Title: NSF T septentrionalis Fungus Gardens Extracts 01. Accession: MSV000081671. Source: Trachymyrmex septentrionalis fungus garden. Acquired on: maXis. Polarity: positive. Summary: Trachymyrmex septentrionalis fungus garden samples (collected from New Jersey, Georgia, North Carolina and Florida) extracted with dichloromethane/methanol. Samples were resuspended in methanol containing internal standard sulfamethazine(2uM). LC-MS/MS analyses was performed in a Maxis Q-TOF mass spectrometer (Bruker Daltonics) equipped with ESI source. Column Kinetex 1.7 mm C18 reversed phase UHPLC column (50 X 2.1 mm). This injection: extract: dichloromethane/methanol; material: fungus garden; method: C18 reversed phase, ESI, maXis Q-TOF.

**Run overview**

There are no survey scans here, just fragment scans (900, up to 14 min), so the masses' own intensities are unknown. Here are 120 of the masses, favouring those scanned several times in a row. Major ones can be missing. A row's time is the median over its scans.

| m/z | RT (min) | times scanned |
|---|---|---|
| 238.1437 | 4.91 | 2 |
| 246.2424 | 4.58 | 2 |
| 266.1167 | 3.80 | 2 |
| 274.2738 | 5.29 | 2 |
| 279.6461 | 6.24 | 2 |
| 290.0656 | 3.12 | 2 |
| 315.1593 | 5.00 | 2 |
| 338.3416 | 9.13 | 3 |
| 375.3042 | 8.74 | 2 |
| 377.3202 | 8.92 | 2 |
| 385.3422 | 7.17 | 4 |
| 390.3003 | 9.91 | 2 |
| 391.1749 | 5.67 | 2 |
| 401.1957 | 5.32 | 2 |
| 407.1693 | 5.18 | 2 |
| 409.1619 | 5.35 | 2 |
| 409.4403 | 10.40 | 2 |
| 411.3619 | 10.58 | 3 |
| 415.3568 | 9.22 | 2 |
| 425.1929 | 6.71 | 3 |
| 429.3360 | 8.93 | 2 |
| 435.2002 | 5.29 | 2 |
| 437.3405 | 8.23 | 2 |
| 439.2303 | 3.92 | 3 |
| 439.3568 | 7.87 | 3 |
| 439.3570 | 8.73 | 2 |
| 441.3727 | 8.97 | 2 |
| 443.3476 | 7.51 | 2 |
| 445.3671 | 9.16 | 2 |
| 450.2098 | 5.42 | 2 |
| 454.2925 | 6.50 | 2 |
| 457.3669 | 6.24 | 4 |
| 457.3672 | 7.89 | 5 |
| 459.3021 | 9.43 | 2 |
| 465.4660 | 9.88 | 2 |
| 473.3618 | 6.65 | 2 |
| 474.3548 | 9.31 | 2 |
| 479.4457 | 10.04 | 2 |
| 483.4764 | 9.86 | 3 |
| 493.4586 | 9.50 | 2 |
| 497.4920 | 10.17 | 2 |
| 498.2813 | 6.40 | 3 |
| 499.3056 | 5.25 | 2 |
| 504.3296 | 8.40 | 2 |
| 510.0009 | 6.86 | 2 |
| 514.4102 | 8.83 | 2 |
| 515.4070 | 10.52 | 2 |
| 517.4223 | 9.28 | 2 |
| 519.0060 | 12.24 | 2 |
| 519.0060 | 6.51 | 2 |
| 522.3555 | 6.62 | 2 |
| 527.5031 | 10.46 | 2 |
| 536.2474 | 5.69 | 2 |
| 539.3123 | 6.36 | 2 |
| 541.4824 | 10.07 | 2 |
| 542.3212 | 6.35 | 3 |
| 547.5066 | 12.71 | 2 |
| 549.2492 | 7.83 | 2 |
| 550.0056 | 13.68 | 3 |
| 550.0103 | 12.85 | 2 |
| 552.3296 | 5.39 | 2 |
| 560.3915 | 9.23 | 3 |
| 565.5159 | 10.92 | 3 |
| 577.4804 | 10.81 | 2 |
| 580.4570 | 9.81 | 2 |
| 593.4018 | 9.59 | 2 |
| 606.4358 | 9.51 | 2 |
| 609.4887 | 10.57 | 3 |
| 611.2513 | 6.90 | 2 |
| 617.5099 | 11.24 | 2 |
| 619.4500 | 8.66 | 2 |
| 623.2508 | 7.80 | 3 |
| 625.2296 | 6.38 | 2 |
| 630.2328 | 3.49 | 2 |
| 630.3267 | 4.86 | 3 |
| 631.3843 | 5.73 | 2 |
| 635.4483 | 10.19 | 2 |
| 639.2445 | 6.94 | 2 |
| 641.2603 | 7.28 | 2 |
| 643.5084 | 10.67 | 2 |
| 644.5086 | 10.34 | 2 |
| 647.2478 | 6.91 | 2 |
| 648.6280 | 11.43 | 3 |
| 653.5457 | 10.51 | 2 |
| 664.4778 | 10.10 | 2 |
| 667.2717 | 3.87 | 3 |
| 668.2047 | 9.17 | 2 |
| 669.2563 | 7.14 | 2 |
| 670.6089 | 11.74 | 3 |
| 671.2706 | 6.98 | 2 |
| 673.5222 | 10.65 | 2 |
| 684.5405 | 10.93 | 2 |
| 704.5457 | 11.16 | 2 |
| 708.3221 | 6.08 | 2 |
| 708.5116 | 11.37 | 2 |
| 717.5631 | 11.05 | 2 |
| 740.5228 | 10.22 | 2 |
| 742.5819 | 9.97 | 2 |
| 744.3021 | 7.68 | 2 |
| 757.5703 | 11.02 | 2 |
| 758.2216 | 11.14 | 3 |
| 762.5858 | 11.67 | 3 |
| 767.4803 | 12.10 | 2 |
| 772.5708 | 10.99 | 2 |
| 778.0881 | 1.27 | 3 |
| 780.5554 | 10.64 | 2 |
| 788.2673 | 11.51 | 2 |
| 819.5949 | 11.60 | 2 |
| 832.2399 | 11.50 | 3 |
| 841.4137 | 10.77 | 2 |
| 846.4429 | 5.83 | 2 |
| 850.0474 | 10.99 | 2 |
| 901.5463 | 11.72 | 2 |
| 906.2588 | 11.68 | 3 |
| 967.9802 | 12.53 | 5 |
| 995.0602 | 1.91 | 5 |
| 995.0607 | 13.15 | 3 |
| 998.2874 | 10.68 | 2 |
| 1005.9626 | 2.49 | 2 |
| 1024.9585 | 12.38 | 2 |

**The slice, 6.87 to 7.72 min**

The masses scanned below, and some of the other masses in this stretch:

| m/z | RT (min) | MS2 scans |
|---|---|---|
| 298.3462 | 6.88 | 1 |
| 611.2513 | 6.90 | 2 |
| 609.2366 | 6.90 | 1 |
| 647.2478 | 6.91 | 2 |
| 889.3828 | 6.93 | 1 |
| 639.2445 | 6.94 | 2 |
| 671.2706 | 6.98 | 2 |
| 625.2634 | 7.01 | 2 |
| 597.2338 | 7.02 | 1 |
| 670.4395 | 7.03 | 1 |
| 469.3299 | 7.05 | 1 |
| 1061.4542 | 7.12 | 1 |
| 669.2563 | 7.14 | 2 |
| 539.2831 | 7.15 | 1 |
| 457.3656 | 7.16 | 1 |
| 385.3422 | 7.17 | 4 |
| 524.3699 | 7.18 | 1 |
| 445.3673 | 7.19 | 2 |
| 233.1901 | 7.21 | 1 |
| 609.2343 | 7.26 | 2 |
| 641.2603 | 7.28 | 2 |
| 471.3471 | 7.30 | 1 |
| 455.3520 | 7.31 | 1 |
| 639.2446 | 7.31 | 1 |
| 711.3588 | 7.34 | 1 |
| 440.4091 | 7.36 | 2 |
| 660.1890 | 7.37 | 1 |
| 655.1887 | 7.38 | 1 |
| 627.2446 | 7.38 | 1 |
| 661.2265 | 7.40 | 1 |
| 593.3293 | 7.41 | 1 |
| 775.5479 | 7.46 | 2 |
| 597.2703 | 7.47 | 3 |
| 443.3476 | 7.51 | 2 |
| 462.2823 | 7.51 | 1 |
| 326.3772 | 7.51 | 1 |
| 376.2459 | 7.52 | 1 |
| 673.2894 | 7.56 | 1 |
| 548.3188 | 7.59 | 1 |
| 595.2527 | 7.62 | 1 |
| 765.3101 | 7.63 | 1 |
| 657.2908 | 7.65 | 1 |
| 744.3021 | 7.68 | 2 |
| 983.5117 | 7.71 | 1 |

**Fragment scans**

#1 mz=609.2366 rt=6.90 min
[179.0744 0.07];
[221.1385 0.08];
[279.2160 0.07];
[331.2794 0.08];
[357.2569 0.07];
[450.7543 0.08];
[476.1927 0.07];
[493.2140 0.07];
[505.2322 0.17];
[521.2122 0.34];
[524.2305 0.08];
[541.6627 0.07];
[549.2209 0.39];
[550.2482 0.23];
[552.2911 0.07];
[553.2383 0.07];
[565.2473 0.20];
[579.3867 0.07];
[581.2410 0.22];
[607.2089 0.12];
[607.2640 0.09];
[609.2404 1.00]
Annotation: Mass differences fit CO to 581.2410, CO2 to 565.2473.

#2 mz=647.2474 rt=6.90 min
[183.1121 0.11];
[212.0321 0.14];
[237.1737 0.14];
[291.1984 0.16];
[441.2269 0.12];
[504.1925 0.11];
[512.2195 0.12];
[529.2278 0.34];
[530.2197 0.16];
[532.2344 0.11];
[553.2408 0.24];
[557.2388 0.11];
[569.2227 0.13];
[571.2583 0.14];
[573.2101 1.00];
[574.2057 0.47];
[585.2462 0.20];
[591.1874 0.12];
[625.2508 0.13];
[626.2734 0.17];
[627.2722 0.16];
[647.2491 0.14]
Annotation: Ion formula probably C35H36N4NaO7+. This ion alone may not settle the call. Estimated probability 0.88.
Peak formulas, by exact mass:
- 183.1121 C9H15N2O2+
- 212.0321 C10H7NNaO3+
- 291.1984 C21H25N+•
- 532.2344 C31H34NO7+
- 569.2227 C31H34N2NaO7+ loss of C4H2N2
- 574.2057 C33H31N2NaO6+•
- 585.2462 C34H34N4NaO4+ loss of CH2O3
- 647.2491 C35H36N4NaO7+ (precursor)

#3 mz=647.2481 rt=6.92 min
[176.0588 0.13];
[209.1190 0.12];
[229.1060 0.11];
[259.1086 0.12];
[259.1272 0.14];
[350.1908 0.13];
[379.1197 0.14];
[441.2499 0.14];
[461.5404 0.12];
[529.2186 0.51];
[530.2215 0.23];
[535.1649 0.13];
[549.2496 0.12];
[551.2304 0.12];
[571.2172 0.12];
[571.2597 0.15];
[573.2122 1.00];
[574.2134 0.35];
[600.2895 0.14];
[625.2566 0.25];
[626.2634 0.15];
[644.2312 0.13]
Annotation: Ion formula probably C35H36N4NaO7+. This ion alone may not settle the call. Estimated probability 0.81.
Peak formulas, by exact mass:
- 209.1190 C15H15N+•
- 259.1272 C9H20N2NaO5+
- 549.2496 C33H33N4O4+ loss of C2H3NaO3
- 551.2304 C32H31N4O5+ loss of C3H5NaO2

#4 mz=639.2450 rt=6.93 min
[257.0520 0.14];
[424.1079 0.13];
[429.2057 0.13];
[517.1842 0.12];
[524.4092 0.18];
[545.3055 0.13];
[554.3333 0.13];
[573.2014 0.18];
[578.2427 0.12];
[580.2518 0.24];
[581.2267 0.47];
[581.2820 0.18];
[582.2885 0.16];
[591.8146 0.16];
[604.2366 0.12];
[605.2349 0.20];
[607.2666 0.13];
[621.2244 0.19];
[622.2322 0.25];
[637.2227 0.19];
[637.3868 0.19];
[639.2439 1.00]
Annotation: Ion formula probably C35H35N4O8+. This scan alone may not settle the call.

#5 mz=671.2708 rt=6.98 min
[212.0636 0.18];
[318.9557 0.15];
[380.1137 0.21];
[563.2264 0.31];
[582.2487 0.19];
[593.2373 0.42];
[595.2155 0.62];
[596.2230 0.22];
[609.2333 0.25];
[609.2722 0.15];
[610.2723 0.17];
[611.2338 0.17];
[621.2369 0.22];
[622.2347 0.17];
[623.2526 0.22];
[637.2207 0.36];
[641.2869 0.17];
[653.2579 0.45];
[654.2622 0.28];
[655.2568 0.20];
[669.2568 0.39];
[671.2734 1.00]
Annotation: Ion formula probably C36H39N4O9+.

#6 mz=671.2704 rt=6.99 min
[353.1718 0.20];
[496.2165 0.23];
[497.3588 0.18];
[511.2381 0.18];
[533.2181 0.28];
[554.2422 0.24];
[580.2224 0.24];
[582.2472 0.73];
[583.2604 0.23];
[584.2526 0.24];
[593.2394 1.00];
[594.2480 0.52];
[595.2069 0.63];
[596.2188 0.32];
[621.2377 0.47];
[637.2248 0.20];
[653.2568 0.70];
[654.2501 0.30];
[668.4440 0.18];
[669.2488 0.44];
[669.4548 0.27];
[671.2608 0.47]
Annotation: C36H39N4O9+; most likely C36H38N4O9 as [M+H]+. No structure assigned. Estimated probability 0.80.
Peak formulas, by exact mass:
- 353.1718 C17H25N2O6+
- 554.2422 C33H34N2O6+•
- 580.2224 C34H32N2O7+•
- 582.2472 C35H36NO7+ loss of CH3N3O2
- 593.2394 C34H33N4O6+ loss of C2H6O3
- 595.2069 C34H31N2O8+ loss of C2H8N2O
- 653.2568 C36H37N4O8+ loss of H2O

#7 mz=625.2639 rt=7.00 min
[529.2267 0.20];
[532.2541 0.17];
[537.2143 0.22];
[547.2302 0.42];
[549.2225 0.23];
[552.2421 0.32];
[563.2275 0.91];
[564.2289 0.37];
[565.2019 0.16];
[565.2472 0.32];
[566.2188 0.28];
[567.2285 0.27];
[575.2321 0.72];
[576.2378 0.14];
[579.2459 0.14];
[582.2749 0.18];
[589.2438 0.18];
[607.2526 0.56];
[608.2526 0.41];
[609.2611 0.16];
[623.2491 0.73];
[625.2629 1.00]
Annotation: Ion formula probably C35H37N4O7+. This scan alone may not settle the call.

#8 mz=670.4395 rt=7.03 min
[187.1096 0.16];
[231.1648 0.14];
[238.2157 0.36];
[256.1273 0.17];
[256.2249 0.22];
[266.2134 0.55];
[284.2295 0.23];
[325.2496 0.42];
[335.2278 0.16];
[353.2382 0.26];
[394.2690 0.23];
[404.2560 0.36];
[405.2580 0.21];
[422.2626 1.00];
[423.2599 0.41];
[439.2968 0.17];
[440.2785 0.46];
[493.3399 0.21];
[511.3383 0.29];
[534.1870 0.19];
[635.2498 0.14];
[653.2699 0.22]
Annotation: Ion formula probably C33H60N5O9+. This scan alone may not settle the call. Estimated probability 0.70.
Possible structures for C33H59N5O9 [M+H]+ (probability):
- Stephensiolide I, CCCCCCCCCCCC(=O)NC1C(=O)NC(CO)C(=O)NC(CO)C(=O)NC(C(C)C)C(=O)NC(C(C)CC)C(=O)OC1C, p=24%
- none of these, p=76%
Peak formulas, by exact mass:
- 187.1096 C11H13N3+•
- 238.2157 C15H28NO+
- 325.2496 C18H33N2O3+
- 335.2278 C14H31N4O5+
- 353.2382 C14H33N4O6+
- 394.2690 C21H36N3O4+
- 404.2560 C24H36O5+•
- 405.2580 C19H37N2O7+
- 440.2785 C24H40O7+•
- 511.3383 C27H47N2O7+

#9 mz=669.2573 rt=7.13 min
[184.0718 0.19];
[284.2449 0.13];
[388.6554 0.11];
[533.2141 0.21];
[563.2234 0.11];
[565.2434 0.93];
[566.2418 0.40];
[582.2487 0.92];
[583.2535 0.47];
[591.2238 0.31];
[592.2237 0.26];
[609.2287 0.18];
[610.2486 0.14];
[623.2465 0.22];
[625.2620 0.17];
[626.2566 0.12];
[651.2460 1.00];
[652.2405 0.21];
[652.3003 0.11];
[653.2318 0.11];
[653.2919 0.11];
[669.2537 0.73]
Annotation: Tentative formulas, best first: C31H40F3N4O7S+ 0.11; C33H41N4O9S+ 0.11. Mass differences fit H2O to 651.2460.

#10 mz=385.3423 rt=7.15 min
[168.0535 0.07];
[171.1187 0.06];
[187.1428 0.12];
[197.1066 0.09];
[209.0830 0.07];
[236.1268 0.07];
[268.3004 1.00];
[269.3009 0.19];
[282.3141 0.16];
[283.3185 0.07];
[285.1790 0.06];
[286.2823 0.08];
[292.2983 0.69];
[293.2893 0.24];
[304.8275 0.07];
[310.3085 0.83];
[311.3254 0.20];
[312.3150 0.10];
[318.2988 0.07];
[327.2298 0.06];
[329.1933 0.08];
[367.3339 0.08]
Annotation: Ion formula probably C22H45N2O3+. This scan alone may not settle the call. Estimated probability 0.80.
Peak formulas, by exact mass:
- 268.3004 C18H38N+
- 282.3141 C19H40N+
- 292.2983 C20H38N+ loss of C2H7NO3
- 318.2988 C18H40NO3+ loss of C4H5N

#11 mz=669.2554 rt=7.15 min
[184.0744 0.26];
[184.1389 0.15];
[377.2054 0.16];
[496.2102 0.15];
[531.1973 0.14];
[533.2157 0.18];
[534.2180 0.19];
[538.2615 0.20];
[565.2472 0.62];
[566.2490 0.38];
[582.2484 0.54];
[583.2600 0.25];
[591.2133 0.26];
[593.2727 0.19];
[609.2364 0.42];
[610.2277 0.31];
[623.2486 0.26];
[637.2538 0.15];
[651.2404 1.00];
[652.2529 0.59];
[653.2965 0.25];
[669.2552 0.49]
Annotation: Ion formula probably C36H37N4O9+. Estimated probability 0.58.
Peak formulas, by exact mass:
- 377.2054 C20H29N2O5+
- 496.2102 C31H30NO5+
- 531.1973 C29H29N3O7+•
- 565.2472 C35H35NO6+•
- 582.2484 C35H36NO7+ loss of CHN3O2
- 591.2133 C35H31N2O7+ loss of CH6N2O2
- 609.2364 C34H33N4O7+ loss of C2H4O2
- 610.2277 C35H34N2O8+•
- 623.2486 C35H35N4O7+ loss of CH2O2
- 652.2529 C36H36N4O8+•
- 669.2552 C36H37N4O9+ (precursor)

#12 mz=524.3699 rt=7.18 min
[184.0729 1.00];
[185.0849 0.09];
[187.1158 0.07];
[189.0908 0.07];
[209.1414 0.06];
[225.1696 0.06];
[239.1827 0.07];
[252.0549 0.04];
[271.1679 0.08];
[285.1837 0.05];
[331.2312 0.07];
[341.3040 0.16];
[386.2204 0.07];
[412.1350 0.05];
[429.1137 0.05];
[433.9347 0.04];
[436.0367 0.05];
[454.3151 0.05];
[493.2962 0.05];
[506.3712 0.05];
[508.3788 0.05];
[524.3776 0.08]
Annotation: Composition C26H55NO7P+; not identified further. Estimated probability 1.00.
Peak formulas, by exact mass:
- 184.0729 C5H15NO4P+
- 189.0908 C12H13O2+
- 285.1837 C19H25O2+
- 341.3040 C21H41O3+

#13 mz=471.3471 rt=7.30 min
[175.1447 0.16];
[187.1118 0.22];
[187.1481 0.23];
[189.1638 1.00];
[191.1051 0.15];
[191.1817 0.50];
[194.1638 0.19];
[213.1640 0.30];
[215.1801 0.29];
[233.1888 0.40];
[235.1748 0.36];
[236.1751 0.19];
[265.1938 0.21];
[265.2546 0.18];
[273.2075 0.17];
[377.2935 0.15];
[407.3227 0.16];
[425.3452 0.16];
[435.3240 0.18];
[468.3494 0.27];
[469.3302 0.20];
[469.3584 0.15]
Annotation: Composition C30H47O4+; not identified further.

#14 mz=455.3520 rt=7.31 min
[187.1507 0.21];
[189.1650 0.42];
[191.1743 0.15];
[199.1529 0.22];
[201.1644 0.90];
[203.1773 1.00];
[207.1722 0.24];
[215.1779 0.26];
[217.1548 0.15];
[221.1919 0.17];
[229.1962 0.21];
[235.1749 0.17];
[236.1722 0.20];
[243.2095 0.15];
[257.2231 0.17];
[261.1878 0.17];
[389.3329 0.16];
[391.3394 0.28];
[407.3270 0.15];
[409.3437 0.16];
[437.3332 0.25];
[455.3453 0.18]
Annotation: Composition C30H47O3+; not identified further. Much of the strong signal is not assigned to this ion.

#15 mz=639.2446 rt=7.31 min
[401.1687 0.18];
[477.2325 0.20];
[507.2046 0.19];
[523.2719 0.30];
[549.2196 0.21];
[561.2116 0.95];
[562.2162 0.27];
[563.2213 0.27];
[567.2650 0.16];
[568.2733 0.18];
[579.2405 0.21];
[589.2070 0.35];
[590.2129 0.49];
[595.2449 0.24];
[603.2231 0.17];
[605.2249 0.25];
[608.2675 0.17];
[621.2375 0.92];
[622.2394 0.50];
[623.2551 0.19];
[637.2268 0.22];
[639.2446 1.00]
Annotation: Composition C35H35N4O8+; not identified further.

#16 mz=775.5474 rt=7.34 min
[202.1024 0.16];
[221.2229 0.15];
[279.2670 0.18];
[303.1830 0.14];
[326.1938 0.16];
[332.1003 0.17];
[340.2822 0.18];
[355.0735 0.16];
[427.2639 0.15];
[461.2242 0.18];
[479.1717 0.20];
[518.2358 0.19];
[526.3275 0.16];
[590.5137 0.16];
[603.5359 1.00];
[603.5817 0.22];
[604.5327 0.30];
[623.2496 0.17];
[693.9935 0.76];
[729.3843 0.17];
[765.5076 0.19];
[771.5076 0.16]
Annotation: C42H80O10P+; most likely C42H79O10P as [M+H]+. No structure assigned.

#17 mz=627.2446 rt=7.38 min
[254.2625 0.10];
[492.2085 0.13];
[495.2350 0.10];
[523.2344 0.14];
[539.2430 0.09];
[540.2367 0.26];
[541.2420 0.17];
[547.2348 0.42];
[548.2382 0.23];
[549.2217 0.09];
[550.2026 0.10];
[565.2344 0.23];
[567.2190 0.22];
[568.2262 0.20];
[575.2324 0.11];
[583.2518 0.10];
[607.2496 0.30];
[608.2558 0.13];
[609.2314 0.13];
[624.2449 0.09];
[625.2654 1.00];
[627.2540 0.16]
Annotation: Ion formula probably C34H35N4O8+.

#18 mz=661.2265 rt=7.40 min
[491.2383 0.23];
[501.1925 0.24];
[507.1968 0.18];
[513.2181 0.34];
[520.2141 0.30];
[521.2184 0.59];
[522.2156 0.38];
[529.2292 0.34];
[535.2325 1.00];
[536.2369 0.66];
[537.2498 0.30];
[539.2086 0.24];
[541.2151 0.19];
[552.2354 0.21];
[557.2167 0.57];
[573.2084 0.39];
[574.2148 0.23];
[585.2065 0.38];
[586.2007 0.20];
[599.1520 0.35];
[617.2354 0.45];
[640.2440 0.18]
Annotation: Ion formula probably C35H34N4NaO8+. This ion alone may not settle the call. Estimated probability 0.69.
Peak formulas, by exact mass:
- 513.2181 C34H29N2O3+
- 520.2141 C34H29N2NaO2+•
- 522.2156 C33H29N3NaO2+
- 537.2498 C32H33N4O4+
- 573.2084 C32H30N4NaO5+ loss of C3H4O3
- 586.2007 C29H31N4NaO8+•
- 617.2354 C34H34N4NaO6+ loss of CO2

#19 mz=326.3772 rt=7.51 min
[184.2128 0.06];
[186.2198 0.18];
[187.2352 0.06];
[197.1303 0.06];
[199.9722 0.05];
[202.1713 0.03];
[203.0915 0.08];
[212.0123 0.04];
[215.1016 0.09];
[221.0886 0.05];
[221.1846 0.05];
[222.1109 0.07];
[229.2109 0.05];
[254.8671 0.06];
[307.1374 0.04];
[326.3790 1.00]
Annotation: Ion formula probably C22H48N+.

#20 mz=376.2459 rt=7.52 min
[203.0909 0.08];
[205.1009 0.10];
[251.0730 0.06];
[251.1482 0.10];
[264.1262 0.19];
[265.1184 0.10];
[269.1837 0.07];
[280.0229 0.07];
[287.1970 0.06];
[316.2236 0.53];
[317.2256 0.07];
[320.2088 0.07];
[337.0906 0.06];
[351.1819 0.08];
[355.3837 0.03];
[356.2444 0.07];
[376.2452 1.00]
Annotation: Ion formula probably C20H35NNaO4+.

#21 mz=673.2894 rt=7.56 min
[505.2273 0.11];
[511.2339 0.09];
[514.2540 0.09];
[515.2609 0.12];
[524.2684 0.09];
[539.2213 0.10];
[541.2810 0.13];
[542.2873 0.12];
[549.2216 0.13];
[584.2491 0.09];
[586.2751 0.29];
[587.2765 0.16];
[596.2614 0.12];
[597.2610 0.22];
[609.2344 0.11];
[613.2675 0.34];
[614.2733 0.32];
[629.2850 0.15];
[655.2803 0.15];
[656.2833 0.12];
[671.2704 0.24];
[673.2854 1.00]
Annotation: Mass differences fit H2O to 655.2803, C2H4O2 to 613.2675.

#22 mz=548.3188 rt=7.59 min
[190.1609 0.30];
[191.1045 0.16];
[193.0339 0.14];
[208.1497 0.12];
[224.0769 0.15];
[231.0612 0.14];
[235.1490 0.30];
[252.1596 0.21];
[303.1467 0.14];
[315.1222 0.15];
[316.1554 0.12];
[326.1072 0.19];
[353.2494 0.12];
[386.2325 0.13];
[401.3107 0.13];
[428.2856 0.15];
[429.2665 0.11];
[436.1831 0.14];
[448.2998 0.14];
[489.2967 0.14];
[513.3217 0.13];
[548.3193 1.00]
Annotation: Ion formula probably C28H47NNaO8+. This scan alone may not settle the call.

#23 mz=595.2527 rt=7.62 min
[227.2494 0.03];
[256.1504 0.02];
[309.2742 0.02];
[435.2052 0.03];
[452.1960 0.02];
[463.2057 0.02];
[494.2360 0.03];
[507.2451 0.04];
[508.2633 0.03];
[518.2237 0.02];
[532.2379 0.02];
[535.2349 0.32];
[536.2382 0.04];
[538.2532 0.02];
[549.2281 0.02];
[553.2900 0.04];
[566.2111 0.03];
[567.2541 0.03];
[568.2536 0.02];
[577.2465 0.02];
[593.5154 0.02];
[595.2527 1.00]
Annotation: Ion formula probably C34H35N4O6+. This scan alone may not settle the call.

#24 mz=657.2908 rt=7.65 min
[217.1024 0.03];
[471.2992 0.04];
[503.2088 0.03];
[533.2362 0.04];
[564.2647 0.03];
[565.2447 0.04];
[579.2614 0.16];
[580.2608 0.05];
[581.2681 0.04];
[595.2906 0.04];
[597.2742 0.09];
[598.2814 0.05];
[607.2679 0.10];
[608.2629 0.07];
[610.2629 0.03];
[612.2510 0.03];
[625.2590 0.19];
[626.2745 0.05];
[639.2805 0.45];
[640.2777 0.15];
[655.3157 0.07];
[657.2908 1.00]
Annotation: C36H41N4O8+; most likely C36H40N4O8 as [M+H]+. No structure assigned. Estimated probability 0.82.
Possible structures for C36H40N4O8 [M+H]+ (probability):
- Cc1c2[nH]c(c1CCC(=O)O)C=c1[nH]c(c(CCC(=O)O)c1C)=Cc1[nH]c(c(CCC(=O)O)c1C)C=c1[nH]c(c(CCC(=O)O)c1C)=C2, p=30%
- Cc1c2[nH]c(c1CCC(=O)O)C=c1[nH]c(c(CCC(=O)O)c1C)=Cc1[nH]c(c(C)c1CCC(=O)O)C=c1[nH]c(c(CCC(=O)O)c1C)=C2, p=7%
- CC1=C(CCC(=O)O)C2C=c3[nH]c(c(CCC(=O)O)c3C)=Cc3[nH]c(c(CCC(=O)O)c3C)C=c3[nH]c(c(CCC(=O)O)c3C)=CC1=N2, p=5%
- Cc1c2[nH]c(c1CCC(=O)O)C=c1[nH]c(c(C)c1CCC(=O)O)=Cc1[nH]c(c(CCC(=O)O)c1C)C=c1[nH]c(c(C)c1CCC(=O)O)=C2, p=4%
- none of these, p=54%
Peak formulas, by exact mass:
- 565.2447 C33H33N4O5+ loss of C3H8O3
- 579.2614 C34H35N4O5+ loss of C2H6O3
- 595.2906 C35H39N4O5+ loss of CH2O3
- 608.2629 C35H36N4O6+•
- 626.2745 C35H38N4O7+•
- 639.2805 C36H39N4O7+ loss of H2O
- 657.2908 C36H41N4O8+ (precursor)

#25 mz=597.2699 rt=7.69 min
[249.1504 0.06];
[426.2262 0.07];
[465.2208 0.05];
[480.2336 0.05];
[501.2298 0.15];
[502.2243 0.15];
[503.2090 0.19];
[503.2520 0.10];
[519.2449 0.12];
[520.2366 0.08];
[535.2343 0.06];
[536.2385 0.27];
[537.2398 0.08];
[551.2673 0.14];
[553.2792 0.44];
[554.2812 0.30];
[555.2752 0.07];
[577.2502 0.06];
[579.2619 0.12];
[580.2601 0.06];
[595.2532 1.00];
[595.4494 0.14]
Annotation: Composition C34H37N4O6+; not identified further.

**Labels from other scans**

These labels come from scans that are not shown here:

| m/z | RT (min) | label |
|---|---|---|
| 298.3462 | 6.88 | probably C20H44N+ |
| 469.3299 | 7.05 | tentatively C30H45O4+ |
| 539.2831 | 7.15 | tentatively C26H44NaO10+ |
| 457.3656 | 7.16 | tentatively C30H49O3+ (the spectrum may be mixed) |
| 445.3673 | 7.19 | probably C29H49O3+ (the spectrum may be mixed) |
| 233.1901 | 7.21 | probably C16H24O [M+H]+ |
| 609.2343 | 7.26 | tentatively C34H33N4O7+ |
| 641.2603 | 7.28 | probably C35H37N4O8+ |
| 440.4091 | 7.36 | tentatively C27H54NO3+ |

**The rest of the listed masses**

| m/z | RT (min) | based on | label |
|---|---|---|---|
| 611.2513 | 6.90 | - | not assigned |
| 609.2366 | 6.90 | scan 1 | not assigned |
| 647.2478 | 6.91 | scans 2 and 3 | tentatively C35H36N4NaO7+ |
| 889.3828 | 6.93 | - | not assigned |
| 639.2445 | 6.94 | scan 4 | tentatively C35H35N4O8+ |
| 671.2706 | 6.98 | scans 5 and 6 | probably C36H38N4O9 [M+H]+ |
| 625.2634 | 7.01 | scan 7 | tentatively C35H37N4O7+ |
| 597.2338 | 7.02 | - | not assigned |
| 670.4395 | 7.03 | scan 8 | tentatively C33H60N5O9+ |
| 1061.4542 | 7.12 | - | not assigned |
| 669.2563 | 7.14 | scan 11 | tentatively C36H37N4O9+ |
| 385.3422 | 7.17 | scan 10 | tentatively C22H45N2O3+ |
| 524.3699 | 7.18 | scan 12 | C26H55NO7P+ |
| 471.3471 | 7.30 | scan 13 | probably C30H47O4+ |
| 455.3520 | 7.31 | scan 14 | probably C30H47O3+ (the spectrum may be mixed) |
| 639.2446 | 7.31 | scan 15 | probably C35H35N4O8+ |
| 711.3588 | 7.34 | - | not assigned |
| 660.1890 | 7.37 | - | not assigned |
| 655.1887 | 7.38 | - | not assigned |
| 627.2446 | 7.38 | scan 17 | tentatively C34H35N4O8+ |
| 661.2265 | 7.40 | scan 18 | tentatively C35H34N4NaO8+ |
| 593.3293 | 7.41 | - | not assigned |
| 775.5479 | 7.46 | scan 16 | probably C42H79O10P [M+H]+ |
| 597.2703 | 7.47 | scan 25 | probably C34H37N4O6+ |
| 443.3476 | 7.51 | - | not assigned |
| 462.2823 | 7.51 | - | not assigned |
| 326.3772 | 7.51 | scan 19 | tentatively C22H48N+ |
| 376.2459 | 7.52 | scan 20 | tentatively C20H35NNaO4+ |
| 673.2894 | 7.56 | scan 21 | not assigned |
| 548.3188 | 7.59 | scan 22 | tentatively C28H47NNaO8+ |
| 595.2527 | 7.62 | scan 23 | tentatively C34H35N4O6+ |
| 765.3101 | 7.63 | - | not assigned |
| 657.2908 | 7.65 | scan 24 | probably C36H40N4O8 [M+H]+ |
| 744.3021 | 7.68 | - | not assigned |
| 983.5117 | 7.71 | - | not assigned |